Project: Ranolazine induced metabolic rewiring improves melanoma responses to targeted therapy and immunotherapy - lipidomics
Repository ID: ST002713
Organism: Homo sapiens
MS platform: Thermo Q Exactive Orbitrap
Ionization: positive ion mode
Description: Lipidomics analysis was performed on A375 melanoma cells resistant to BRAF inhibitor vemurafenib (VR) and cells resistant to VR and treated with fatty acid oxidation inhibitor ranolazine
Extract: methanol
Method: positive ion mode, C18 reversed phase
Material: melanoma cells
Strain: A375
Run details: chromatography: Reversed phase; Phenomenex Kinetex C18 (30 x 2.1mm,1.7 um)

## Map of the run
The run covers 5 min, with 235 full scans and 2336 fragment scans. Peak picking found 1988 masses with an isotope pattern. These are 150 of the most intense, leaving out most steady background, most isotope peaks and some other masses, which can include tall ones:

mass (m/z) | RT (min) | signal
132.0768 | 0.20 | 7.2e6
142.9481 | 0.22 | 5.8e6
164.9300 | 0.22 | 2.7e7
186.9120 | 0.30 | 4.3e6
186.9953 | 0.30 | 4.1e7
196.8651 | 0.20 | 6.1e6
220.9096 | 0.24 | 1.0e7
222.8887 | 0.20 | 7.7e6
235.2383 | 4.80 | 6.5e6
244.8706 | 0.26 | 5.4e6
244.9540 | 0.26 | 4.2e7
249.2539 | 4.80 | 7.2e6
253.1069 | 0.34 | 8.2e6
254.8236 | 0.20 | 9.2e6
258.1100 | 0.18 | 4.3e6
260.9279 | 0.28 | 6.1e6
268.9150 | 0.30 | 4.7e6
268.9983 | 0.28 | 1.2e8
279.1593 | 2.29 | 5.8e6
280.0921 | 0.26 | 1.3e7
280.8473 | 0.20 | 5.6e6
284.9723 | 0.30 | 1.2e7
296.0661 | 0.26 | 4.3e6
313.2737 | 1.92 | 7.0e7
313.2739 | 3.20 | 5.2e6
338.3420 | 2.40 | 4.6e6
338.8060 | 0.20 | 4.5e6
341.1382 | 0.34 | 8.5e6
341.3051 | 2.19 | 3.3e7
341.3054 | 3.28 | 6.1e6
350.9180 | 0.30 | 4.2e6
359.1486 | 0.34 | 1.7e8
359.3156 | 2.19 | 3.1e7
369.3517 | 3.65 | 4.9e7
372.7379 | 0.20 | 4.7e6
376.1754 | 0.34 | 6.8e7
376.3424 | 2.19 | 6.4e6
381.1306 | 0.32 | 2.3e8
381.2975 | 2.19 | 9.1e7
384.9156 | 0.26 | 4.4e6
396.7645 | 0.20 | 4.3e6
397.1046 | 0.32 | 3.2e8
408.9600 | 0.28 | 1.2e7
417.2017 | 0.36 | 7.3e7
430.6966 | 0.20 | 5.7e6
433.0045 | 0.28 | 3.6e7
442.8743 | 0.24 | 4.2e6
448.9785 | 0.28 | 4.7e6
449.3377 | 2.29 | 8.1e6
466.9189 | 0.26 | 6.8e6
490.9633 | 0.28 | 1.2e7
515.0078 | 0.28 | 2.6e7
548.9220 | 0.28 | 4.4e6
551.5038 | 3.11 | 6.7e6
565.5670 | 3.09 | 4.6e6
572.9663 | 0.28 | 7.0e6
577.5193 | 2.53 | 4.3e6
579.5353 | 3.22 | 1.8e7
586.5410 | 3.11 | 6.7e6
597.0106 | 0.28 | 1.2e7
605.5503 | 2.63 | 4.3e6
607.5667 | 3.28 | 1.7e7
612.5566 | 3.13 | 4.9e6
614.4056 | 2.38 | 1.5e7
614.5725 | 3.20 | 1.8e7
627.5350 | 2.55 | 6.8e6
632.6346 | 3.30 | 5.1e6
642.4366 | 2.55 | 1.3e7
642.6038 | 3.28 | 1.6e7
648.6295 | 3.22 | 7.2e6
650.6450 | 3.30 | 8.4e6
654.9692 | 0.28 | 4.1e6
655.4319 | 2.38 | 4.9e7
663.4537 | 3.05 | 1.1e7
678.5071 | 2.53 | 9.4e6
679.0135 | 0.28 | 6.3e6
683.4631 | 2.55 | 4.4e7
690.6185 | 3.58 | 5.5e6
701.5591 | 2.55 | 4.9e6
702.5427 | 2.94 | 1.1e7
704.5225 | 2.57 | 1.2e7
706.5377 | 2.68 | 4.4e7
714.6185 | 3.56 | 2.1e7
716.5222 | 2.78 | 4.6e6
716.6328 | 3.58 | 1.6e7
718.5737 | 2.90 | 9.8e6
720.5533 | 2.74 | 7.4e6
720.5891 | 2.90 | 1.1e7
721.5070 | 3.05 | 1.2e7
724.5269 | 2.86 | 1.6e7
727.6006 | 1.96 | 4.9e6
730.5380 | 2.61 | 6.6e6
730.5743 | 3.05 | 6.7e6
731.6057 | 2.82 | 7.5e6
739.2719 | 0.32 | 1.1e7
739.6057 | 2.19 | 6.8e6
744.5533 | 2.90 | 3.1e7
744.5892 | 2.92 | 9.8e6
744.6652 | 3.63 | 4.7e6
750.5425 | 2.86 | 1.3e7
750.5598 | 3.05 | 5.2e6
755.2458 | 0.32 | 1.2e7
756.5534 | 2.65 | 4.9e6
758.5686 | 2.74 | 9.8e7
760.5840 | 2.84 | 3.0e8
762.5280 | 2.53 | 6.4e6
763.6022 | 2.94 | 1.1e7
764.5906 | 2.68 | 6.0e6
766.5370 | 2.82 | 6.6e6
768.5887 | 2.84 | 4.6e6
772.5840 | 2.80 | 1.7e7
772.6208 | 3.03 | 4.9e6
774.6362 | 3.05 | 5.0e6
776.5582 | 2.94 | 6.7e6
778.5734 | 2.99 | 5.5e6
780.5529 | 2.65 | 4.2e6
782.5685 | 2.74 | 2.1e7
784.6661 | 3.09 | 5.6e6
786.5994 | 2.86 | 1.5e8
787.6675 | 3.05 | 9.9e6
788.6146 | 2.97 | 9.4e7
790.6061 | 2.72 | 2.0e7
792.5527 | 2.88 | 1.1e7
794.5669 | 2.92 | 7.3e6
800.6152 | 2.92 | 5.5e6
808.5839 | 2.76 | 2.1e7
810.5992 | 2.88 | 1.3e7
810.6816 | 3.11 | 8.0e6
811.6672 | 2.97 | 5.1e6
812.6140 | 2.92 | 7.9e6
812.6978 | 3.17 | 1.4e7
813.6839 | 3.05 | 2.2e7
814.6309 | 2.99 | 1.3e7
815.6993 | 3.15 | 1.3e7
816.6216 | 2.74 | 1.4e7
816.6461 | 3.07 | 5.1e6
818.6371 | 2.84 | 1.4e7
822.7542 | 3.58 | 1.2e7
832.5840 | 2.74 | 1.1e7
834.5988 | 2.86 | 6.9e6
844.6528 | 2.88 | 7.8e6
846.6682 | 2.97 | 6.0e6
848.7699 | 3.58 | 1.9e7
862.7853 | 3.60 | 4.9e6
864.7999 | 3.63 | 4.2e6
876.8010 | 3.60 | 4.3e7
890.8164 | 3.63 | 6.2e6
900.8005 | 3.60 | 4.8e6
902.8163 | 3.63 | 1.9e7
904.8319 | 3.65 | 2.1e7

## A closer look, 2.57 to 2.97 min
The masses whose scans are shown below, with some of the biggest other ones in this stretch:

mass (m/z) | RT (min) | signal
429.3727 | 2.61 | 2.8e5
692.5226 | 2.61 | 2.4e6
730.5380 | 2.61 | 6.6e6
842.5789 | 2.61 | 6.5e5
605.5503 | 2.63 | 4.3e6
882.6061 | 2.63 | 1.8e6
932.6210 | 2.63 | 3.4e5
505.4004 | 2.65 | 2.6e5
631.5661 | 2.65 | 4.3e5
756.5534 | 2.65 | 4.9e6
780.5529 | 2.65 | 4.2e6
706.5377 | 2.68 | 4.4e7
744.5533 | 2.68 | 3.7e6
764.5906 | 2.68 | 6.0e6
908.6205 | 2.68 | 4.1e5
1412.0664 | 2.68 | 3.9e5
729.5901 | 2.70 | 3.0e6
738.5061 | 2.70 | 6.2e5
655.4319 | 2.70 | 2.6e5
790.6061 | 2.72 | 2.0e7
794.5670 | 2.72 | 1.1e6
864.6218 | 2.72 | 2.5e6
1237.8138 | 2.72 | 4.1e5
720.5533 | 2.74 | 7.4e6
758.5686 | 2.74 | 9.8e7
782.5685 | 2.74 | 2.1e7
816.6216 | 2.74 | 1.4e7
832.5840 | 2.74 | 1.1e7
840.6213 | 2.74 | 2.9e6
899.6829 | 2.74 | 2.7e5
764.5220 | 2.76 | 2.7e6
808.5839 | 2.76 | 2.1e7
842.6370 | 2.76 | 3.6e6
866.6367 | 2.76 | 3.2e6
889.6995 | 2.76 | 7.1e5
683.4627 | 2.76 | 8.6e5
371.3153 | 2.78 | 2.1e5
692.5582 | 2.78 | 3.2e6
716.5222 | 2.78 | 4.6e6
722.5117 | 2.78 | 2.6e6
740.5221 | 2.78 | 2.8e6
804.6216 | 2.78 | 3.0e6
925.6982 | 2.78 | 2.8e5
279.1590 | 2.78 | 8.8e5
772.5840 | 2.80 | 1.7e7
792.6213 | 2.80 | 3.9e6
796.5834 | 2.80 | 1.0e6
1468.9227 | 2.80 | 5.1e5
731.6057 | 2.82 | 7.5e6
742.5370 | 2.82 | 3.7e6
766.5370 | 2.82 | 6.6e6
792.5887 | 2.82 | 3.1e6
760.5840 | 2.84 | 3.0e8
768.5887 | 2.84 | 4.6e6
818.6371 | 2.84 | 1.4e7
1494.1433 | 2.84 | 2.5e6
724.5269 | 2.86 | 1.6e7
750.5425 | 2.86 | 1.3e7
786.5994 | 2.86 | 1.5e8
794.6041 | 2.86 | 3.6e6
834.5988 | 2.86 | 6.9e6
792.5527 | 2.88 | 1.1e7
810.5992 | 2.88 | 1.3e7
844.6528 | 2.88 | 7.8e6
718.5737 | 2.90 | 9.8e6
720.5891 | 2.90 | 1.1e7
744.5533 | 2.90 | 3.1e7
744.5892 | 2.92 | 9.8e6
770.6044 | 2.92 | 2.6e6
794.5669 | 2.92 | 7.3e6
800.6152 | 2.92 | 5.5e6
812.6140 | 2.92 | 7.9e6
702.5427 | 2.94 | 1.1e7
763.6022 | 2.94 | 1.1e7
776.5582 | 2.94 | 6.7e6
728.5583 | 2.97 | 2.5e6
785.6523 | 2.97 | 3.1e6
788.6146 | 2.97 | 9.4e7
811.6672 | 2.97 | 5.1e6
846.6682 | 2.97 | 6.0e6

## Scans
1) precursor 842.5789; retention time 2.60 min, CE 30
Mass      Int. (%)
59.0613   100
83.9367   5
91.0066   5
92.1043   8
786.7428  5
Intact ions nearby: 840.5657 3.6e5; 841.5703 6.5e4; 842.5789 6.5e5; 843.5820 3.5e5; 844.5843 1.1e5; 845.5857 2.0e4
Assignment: Ion formula probably C50H76N5O6+. This ion alone may not settle the call. Confidence 0.62.
Peak assignments:
- 59.0613: C2H7N2+

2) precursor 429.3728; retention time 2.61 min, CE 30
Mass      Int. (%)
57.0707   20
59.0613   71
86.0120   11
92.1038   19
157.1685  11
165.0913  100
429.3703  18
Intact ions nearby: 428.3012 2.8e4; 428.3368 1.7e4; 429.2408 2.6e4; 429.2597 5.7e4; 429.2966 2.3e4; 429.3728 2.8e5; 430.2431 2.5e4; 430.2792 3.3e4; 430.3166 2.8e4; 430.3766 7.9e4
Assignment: Ion formula probably C29H49O2+. Confidence 0.72.
Peak assignments:
- 57.0707: C4H9+
- 165.0913: C10H13O2+
- 429.3703: C29H49O2+ precursor

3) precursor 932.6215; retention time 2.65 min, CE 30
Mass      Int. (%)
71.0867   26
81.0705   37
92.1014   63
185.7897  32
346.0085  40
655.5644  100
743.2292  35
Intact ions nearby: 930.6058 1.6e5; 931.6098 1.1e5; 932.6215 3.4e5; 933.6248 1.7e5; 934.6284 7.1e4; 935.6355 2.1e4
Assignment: Ion formula probably C49H91NO13P+. This scan alone may not settle the call.

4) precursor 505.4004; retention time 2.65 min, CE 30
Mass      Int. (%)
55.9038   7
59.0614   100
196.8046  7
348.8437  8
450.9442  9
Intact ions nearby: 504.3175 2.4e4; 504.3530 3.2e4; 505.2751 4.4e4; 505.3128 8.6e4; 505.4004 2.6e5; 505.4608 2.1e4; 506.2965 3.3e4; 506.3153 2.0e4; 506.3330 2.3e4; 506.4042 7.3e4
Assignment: By mass alone: 59.0614 C2H7N2+. Formula candidates: C30H53N2O4+, score 0.30. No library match.

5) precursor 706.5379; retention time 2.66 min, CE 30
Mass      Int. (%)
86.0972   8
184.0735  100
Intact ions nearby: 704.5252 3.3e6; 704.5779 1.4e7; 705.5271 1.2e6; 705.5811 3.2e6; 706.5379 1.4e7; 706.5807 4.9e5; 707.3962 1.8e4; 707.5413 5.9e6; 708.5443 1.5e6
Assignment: Lipid PC 30:0 (C38H76NO8P, [M+H]+); chains and positions are not fixed. Confidence 0.93.
Peak assignments:
- 86.0972: C5H12N+
- 184.0735: C5H15NO4P+

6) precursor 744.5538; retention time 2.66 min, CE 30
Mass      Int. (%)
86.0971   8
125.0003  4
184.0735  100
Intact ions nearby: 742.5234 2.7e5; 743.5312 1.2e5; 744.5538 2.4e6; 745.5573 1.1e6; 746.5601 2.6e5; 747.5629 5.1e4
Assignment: Ion formula C41H79NO8P+; adduct and structure open. Confidence 1.00. Class: Glycerophospholipids.
Peak assignments:
- 86.0971: C5H12N+
- 184.0735: C5H15NO4P+

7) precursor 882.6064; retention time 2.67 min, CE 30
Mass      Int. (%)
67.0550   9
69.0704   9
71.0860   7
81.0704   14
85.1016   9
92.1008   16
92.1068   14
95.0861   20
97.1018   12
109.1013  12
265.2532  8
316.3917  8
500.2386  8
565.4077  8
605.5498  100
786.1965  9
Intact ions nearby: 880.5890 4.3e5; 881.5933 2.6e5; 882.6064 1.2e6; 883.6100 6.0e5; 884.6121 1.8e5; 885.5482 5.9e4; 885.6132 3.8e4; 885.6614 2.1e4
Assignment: PI 36:1, C45H85O13P, [M+NH4]+; phosphatidylinositol by its class-specific fragments. Sum composition; the individual chains are not resolved.
Peak assignments:
- 67.0550: C5H7+
- 69.0704: C5H9+
- 71.0860: C5H11+
- 81.0704: C6H9+
- 85.1016: C6H13+
- 95.0861: C7H11+
- 97.1018: C7H13+
- 109.1013: C8H13+
- 265.2532: C18H33O+

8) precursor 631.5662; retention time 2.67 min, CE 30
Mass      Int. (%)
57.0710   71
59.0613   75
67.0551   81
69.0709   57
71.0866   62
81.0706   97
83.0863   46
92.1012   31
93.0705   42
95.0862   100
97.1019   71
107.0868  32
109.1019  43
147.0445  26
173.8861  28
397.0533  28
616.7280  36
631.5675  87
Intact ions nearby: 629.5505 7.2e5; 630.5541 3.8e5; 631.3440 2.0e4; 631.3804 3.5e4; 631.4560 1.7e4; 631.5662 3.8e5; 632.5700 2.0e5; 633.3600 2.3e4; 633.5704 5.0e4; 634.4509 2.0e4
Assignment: Ion formula probably C41H75O4+.
Peak assignments:
- 57.0710: C4H9+
- 67.0551: C5H7+
- 69.0709: C5H9+
- 71.0866: C5H11+
- 81.0706: C6H9+
- 83.0863: C6H11+
- 93.0705: C7H9+
- 95.0862: C7H11+
- 97.1019: C7H13+
- 107.0868: C8H11+
- 109.1019: C8H13+
- 147.0445: C9H7O2+
- 631.5675: C41H75O4+ precursor

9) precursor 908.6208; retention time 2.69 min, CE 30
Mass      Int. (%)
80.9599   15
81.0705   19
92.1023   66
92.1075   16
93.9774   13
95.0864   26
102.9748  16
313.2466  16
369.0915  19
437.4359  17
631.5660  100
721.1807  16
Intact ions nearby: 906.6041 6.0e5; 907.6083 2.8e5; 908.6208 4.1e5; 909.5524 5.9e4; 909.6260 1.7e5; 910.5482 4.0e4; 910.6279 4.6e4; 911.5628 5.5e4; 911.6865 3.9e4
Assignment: Fragments are those of a phosphatidylinositol. Mass fits PI 38:2, C47H87O13P, as [M+NH4]+.
Peak assignments:
- 81.0705: C6H9+
- 95.0864: C7H11+
- 437.4359: C29H57O2+

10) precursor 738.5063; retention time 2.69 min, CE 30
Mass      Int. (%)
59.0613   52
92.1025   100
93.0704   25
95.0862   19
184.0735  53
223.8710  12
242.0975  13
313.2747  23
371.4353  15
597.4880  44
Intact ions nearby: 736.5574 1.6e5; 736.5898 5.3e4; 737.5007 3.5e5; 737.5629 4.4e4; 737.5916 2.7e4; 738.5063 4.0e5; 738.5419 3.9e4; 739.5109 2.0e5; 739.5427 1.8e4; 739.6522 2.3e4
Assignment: Ion formula C39H74NNaO8P+; adduct and structure open. This ion alone may not settle the call. Much of the strong signal is not assigned to this ion.

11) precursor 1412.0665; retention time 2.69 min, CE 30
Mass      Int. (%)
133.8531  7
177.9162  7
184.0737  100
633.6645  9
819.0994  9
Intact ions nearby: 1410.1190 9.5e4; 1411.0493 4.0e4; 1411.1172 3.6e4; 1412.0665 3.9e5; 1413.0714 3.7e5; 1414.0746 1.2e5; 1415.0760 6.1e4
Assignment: Comes out with scan 5, and the two masses fit one molecule, C38H76NO8P, as [M+H]+ there and [2M+H]+ here. Tentatively the lipid PC 30:0 (C38H76NO8P, [2M+H]+). This ion alone may not settle the call. Confidence 0.56.
Peak assignments:
- 184.0737: C5H15NO4P+

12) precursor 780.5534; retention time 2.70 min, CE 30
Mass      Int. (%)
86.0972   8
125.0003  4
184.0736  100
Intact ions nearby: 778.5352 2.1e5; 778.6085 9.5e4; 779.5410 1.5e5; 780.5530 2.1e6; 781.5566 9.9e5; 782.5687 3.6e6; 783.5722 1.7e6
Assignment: phosphatidylcholine; PC 36:5; C44H78NO8P; [M+H]+.
Peak assignments:
- 86.0972: C5H12N+
- 184.0736: C5H15NO4P+

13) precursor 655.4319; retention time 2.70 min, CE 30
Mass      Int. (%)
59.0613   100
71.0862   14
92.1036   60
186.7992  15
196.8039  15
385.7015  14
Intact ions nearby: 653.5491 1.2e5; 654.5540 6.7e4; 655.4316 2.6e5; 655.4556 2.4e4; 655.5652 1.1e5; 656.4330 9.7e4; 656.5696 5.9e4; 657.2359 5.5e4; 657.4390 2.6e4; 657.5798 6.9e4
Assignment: Ion formula probably C38H59N2O7+. This ion alone may not settle the call. Confidence 0.76.
Peak assignments:
- 59.0613: C2H7N2+
- 71.0862: C5H11+

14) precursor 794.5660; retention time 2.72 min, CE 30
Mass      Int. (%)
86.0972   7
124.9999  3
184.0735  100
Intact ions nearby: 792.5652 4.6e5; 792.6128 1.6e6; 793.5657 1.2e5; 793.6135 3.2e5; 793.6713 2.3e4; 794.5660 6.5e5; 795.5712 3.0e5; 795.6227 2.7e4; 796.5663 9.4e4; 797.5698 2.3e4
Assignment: Ion formula C45H81NO8P+; adduct and structure open. Confidence 1.00.
Peak assignments:
- 86.0972: C5H12N+
- 184.0735: C5H15NO4P+

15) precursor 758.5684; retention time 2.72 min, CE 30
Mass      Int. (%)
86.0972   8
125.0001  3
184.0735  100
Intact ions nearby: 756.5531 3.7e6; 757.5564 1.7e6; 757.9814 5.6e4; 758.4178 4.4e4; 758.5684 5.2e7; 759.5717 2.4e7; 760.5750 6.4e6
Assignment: Lipid PC 34:2 (C42H80NO8P, [M+H]+); chains and positions are not fixed. Confidence 0.98.
Peak assignments:
- 86.0972: C5H12N+
- 184.0735: C5H15NO4P+

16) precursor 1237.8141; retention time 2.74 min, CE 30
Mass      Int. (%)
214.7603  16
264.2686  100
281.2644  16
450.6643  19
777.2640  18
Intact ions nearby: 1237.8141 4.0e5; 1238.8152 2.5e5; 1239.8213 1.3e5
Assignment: Ion formula probably C63H117N2O21+.

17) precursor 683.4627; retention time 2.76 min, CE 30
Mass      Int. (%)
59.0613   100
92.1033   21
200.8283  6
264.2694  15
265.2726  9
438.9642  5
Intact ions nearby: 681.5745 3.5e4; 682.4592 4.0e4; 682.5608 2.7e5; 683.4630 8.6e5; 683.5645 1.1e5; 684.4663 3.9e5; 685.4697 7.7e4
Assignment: Ion formula C36H69NaO8P+; adduct and structure open. This ion alone may not settle the call. Much of the strong signal is not assigned to this ion.

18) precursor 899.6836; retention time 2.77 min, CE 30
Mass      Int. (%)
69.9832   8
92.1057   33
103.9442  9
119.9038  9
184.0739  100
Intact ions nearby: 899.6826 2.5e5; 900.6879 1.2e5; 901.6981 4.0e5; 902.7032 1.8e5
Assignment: Tentatively the lipid PC 42:4;O (C50H92NO9P, [M+NH4]+). Confidence 0.54.
Peak assignments:
- 184.0739: C5H15NO4P+

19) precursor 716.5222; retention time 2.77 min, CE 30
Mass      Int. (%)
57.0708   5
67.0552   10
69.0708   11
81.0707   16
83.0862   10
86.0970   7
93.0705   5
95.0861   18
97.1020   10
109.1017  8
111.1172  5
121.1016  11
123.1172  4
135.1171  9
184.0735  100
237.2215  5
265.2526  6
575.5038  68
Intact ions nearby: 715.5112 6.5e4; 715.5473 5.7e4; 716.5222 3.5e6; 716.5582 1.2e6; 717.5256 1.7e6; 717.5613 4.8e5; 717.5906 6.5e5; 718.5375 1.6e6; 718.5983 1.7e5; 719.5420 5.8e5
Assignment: Ion formula C39H75NO8P+; adduct and structure open. Confidence 1.00. Class: Glycerophospholipids.
Peak assignments:
- 57.0708: C4H9+
- 67.0552: C5H7+
- 69.0708: C5H9+
- 81.0707: C6H9+
- 83.0862: C6H11+
- 86.0970: C5H12N+
- 93.0705: C7H9+
- 95.0861: C7H11+
- 97.1020: C7H13+
- 109.1017: C8H13+
- 111.1172: C8H15+
- 121.1016: C9H13+
- 135.1171: C10H15+
- 184.0735: C5H15NO4P+

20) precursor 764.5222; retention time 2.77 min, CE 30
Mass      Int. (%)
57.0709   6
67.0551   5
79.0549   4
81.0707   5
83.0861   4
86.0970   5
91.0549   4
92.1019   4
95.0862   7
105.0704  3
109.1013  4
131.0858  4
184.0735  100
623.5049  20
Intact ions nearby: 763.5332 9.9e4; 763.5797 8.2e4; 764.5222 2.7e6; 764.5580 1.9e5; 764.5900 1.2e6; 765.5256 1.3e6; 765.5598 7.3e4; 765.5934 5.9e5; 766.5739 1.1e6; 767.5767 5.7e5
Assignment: Ion formula probably C41H76NNaO8P+. Confidence 0.90. Class: Glycerophospholipids. This ion alone may not settle the call.
Peak assignments:
- 57.0709: C4H9+
- 67.0551: C5H7+
- 79.0549: C6H7+
- 81.0707: C6H9+
- 83.0861: C6H11+
- 86.0970: C5H12N+
- 91.0549: C7H7+
- 95.0862: C7H11+
- 109.1013: C8H13+

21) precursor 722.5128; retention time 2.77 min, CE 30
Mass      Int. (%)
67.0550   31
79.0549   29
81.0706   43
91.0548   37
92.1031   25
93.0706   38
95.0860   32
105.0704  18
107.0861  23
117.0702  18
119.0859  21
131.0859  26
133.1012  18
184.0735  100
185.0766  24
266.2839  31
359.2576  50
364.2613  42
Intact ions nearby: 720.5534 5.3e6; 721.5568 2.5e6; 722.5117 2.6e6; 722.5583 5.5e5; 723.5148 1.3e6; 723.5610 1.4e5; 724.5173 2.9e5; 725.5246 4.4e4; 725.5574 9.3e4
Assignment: Ion formula C41H73NO7P+; adduct and structure open. Confidence 1.00.
Peak assignments:
- 67.0550: C5H7+
- 79.0549: C6H7+
- 81.0706: C6H9+
- 91.0548: C7H7+
- 93.0706: C7H9+
- 95.0860: C7H11+
- 105.0704: C8H9+
- 107.0861: C8H11+
- 117.0702: C9H9+
- 119.0859: C9H11+
- 131.0859: C10H11+
- 133.1012: C10H13+
- 184.0735: C5H15NO4P+
- 364.2613: C22H36O4+•

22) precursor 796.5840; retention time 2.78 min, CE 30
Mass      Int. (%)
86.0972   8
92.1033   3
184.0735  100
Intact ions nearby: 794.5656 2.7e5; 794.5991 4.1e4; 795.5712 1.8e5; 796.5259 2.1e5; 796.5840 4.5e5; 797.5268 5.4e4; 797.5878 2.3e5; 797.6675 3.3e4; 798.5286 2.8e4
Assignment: Ion formula probably C45H83NO8P+. Confidence 0.89. Class: Glycerophospholipids.
Peak assignments:
- 86.0972: C5H12N+
- 184.0735: C5H15NO4P+

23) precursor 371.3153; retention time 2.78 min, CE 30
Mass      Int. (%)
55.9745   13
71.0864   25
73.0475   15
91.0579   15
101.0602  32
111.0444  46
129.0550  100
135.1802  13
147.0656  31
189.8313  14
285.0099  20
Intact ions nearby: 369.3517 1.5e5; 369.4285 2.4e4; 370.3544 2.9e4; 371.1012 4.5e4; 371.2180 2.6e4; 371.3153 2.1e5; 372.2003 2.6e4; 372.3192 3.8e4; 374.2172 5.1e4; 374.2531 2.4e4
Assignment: [M+H]+ of C22H42O4, probably Di(2-ethylhexyl) adipate, CCCCC(CC)COC(=O)CCCCC(=O)OCC(CC)CCCC. Confidence 0.73. Class: Fatty Acyls.
Peak assignments:
- 71.0864: C5H11+
- 101.0602: C5H9O2+
- 111.0444: C6H7O2+
- 129.0550: C6H9O3+
- 147.0656: C6H11O4+
Ranked candidates for C22H42O4 [M+H]+:
- Di(2-ethylhexyl) adipate, CCCCC(CC)COC(=O)CCCCC(=O)OCC(CC)CCCC: 0.73
- Dioctyl adipate, CCCCCCCCOC(=O)CCCCC(=O)OCCCCCCCC: 0.07
- something else: 0.20

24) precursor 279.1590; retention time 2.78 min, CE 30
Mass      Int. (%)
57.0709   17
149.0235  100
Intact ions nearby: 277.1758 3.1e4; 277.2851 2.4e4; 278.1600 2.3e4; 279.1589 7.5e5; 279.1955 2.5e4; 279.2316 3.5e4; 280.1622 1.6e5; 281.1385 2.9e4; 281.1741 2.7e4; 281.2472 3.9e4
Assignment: [M+H]+ of C16H22O4; a weak lead is Dibutyl phthalate, CCCCOC(=O)c1ccccc1C(=O)OCCCC or something close to it. Confidence 0.53. Class: Benzene and substituted derivatives.
Peak assignments:
- 57.0709: C4H9+
- 149.0235: C8H5O3+

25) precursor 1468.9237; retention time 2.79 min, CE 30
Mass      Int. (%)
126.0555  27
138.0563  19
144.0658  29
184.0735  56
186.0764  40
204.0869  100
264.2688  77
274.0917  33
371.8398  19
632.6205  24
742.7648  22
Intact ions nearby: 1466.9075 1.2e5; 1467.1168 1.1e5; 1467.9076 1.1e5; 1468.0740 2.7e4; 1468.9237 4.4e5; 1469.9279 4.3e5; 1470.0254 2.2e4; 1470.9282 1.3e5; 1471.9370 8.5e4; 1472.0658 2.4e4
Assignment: By mass alone: 144.0658 C6H10NO3+, 138.0563 C7H8NO2+, 126.0555 C6H8NO2+. No formula scored well. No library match.

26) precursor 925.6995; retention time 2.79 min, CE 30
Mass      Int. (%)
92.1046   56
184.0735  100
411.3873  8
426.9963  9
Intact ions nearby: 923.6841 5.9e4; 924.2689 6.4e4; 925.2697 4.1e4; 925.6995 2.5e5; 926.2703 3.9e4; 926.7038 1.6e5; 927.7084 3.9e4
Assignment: Likely the lipid PC 44:5;O (C52H94NO9P, [M+NH4]+). Confidence 0.81.
Peak assignments:
- 184.0735: C5H15NO4P+

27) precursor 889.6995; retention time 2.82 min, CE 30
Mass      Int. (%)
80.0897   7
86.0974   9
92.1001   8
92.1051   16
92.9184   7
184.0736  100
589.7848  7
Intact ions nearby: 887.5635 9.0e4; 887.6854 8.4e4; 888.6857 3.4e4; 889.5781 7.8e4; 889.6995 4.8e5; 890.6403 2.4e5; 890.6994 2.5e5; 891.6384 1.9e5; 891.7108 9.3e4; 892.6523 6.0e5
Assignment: Tentatively the lipid PS O-43:2 (C49H94NO9P, [M+NH4]+). This scan alone may not settle the call. Confidence 0.69.
Peak assignments:
- 86.0974: C5H12N+
- 184.0736: C5H15NO4P+

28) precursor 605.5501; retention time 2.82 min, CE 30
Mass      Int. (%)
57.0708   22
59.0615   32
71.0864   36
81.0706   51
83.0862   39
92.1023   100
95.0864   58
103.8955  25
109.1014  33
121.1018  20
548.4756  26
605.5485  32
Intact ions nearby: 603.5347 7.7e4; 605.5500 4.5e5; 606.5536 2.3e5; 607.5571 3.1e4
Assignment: Ion formula probably C39H73O4+. Confidence 0.63.
Peak assignments:
- 57.0708: C4H9+
- 71.0864: C5H11+
- 81.0706: C6H9+
- 83.0862: C6H11+
- 95.0864: C7H11+
- 109.1014: C8H13+
- 121.1018: C9H13+
- 605.5485: C39H73O4+ precursor

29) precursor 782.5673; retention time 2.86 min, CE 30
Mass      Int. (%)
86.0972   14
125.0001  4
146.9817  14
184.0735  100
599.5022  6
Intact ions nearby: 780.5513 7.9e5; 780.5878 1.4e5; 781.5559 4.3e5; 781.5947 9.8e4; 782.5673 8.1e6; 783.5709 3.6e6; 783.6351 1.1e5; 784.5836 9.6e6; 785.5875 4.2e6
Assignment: Ion formula probably C42H82NNaO8P+. Confidence 0.64. Class: Glycerophospholipids.
Peak assignments:
- 86.0972: C5H12N+
- 146.9817: C2H5NaO4P+
- 599.5022: C37H68NaO4+

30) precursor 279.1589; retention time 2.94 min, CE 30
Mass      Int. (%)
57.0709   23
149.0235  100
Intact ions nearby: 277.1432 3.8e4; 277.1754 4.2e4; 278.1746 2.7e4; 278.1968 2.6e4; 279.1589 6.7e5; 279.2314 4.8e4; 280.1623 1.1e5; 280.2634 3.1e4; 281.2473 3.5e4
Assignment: [M+H]+ of C16H22O4; a weak lead is Dibutyl phthalate, CCCCOC(=O)c1ccccc1C(=O)OCCCC or something close to it. Confidence 0.52. Class: Benzene and substituted derivatives.
Peak assignments:
- 57.0709: C4H9+
- 149.0235: C8H5O3+
Ranked candidates for C16H22O4 [M+H]+:
- Dibutyl phthalate, CCCCOC(=O)c1ccccc1C(=O)OCCCC: 0.41
- Diisobutyl phthalate, CC(C)COC(=O)c1ccccc1C(=O)OCC(C)C: 0.12
- MEHP, CCCCC(CC)COC(=O)c1ccccc1C(=O)O: 0.05
- something else: 0.42

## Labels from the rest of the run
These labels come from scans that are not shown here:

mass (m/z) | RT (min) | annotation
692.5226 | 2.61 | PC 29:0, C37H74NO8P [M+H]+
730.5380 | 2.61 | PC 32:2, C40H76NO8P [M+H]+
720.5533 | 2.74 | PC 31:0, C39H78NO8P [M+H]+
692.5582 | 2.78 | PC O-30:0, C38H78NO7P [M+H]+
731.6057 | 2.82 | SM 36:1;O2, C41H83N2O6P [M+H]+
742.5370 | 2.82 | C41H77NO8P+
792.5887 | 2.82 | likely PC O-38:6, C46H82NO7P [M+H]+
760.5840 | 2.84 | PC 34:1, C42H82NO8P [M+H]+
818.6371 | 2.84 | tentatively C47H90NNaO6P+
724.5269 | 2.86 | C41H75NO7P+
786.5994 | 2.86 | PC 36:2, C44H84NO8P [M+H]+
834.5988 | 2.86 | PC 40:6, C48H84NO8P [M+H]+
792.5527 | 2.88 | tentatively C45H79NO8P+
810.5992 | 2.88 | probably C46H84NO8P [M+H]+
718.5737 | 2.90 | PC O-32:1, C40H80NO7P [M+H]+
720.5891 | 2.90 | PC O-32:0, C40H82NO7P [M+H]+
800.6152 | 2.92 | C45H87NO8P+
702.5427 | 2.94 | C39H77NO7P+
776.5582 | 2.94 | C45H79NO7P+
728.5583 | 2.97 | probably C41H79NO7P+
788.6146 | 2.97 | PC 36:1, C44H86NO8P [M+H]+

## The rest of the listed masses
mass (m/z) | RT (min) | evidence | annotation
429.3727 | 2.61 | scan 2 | tentatively C29H49O2+
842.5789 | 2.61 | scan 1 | tentatively C50H76N5O6+
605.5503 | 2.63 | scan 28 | tentatively C39H73O4+
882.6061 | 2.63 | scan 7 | PI 36:1, C45H85O13P [M+NH4]+
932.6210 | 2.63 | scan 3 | tentatively C49H91NO13P+
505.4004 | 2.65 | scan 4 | not assigned
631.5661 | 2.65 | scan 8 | tentatively C41H75O4+
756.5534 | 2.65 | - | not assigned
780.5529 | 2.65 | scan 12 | PC 36:5, C44H78NO8P [M+H]+
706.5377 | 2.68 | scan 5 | PC 30:0, C38H76NO8P [M+H]+
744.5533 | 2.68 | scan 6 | C41H79NO8P+
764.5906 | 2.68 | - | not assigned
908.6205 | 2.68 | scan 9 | PI 38:2, C47H87O13P [M+NH4]+
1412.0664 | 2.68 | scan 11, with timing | probably [2M+H]+ of the molecule that gives 706.5377 (PC 30:0)
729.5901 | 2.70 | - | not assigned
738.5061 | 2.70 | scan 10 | probably C39H74NNaO8P+ (the spectrum may be mixed)
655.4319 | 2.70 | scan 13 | tentatively C38H59N2O7+
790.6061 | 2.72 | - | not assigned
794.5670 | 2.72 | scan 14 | C45H81NO8P+
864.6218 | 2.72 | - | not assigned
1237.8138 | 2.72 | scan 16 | tentatively C63H117N2O21+
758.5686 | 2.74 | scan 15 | PC 34:2, C42H80NO8P [M+H]+
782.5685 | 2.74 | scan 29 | tentatively C42H82NNaO8P+
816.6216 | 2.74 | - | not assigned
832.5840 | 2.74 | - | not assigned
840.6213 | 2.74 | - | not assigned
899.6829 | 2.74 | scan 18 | tentatively PC 42:4;O, C50H92NO9P [M+NH4]+
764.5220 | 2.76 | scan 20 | tentatively C41H76NNaO8P+
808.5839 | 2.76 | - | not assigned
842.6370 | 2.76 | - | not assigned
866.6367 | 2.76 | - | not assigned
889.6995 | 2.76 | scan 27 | tentatively PS O-43:2, C49H94NO9P [M+NH4]+
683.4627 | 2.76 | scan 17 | probably C36H69NaO8P+ (the spectrum may be mixed)
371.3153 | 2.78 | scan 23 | likely Di(2-ethylhexyl) adipate, C22H42O4 [M+H]+, usually a lab contaminant
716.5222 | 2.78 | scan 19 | C39H75NO8P+
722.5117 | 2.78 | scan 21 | C41H73NO7P+
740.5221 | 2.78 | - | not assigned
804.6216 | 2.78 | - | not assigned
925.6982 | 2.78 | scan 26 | likely PC 44:5;O, C52H94NO9P [M+NH4]+
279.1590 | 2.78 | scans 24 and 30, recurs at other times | tentatively Dibutyl phthalate or an isomer, C16H22O4 [M+H]+, usually a lab contaminant (perhaps background, or a peak's tail)
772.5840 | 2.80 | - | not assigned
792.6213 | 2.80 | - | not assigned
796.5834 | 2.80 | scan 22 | tentatively C45H83NO8P+
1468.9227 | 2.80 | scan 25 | not assigned
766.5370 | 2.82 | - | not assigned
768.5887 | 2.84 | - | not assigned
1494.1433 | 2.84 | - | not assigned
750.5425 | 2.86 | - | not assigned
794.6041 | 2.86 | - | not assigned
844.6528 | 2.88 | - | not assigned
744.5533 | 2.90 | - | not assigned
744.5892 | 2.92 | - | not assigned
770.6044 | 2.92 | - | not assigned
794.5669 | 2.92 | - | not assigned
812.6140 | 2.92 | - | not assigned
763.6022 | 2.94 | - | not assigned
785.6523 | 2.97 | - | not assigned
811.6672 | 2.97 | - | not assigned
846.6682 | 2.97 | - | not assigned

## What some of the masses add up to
- At 2.68 min, 2 masses probably come from one molecule, PC 30:0 (C38H76NO8P): 706.5377 [M+H]+ and 1412.0664 [2M+H]+.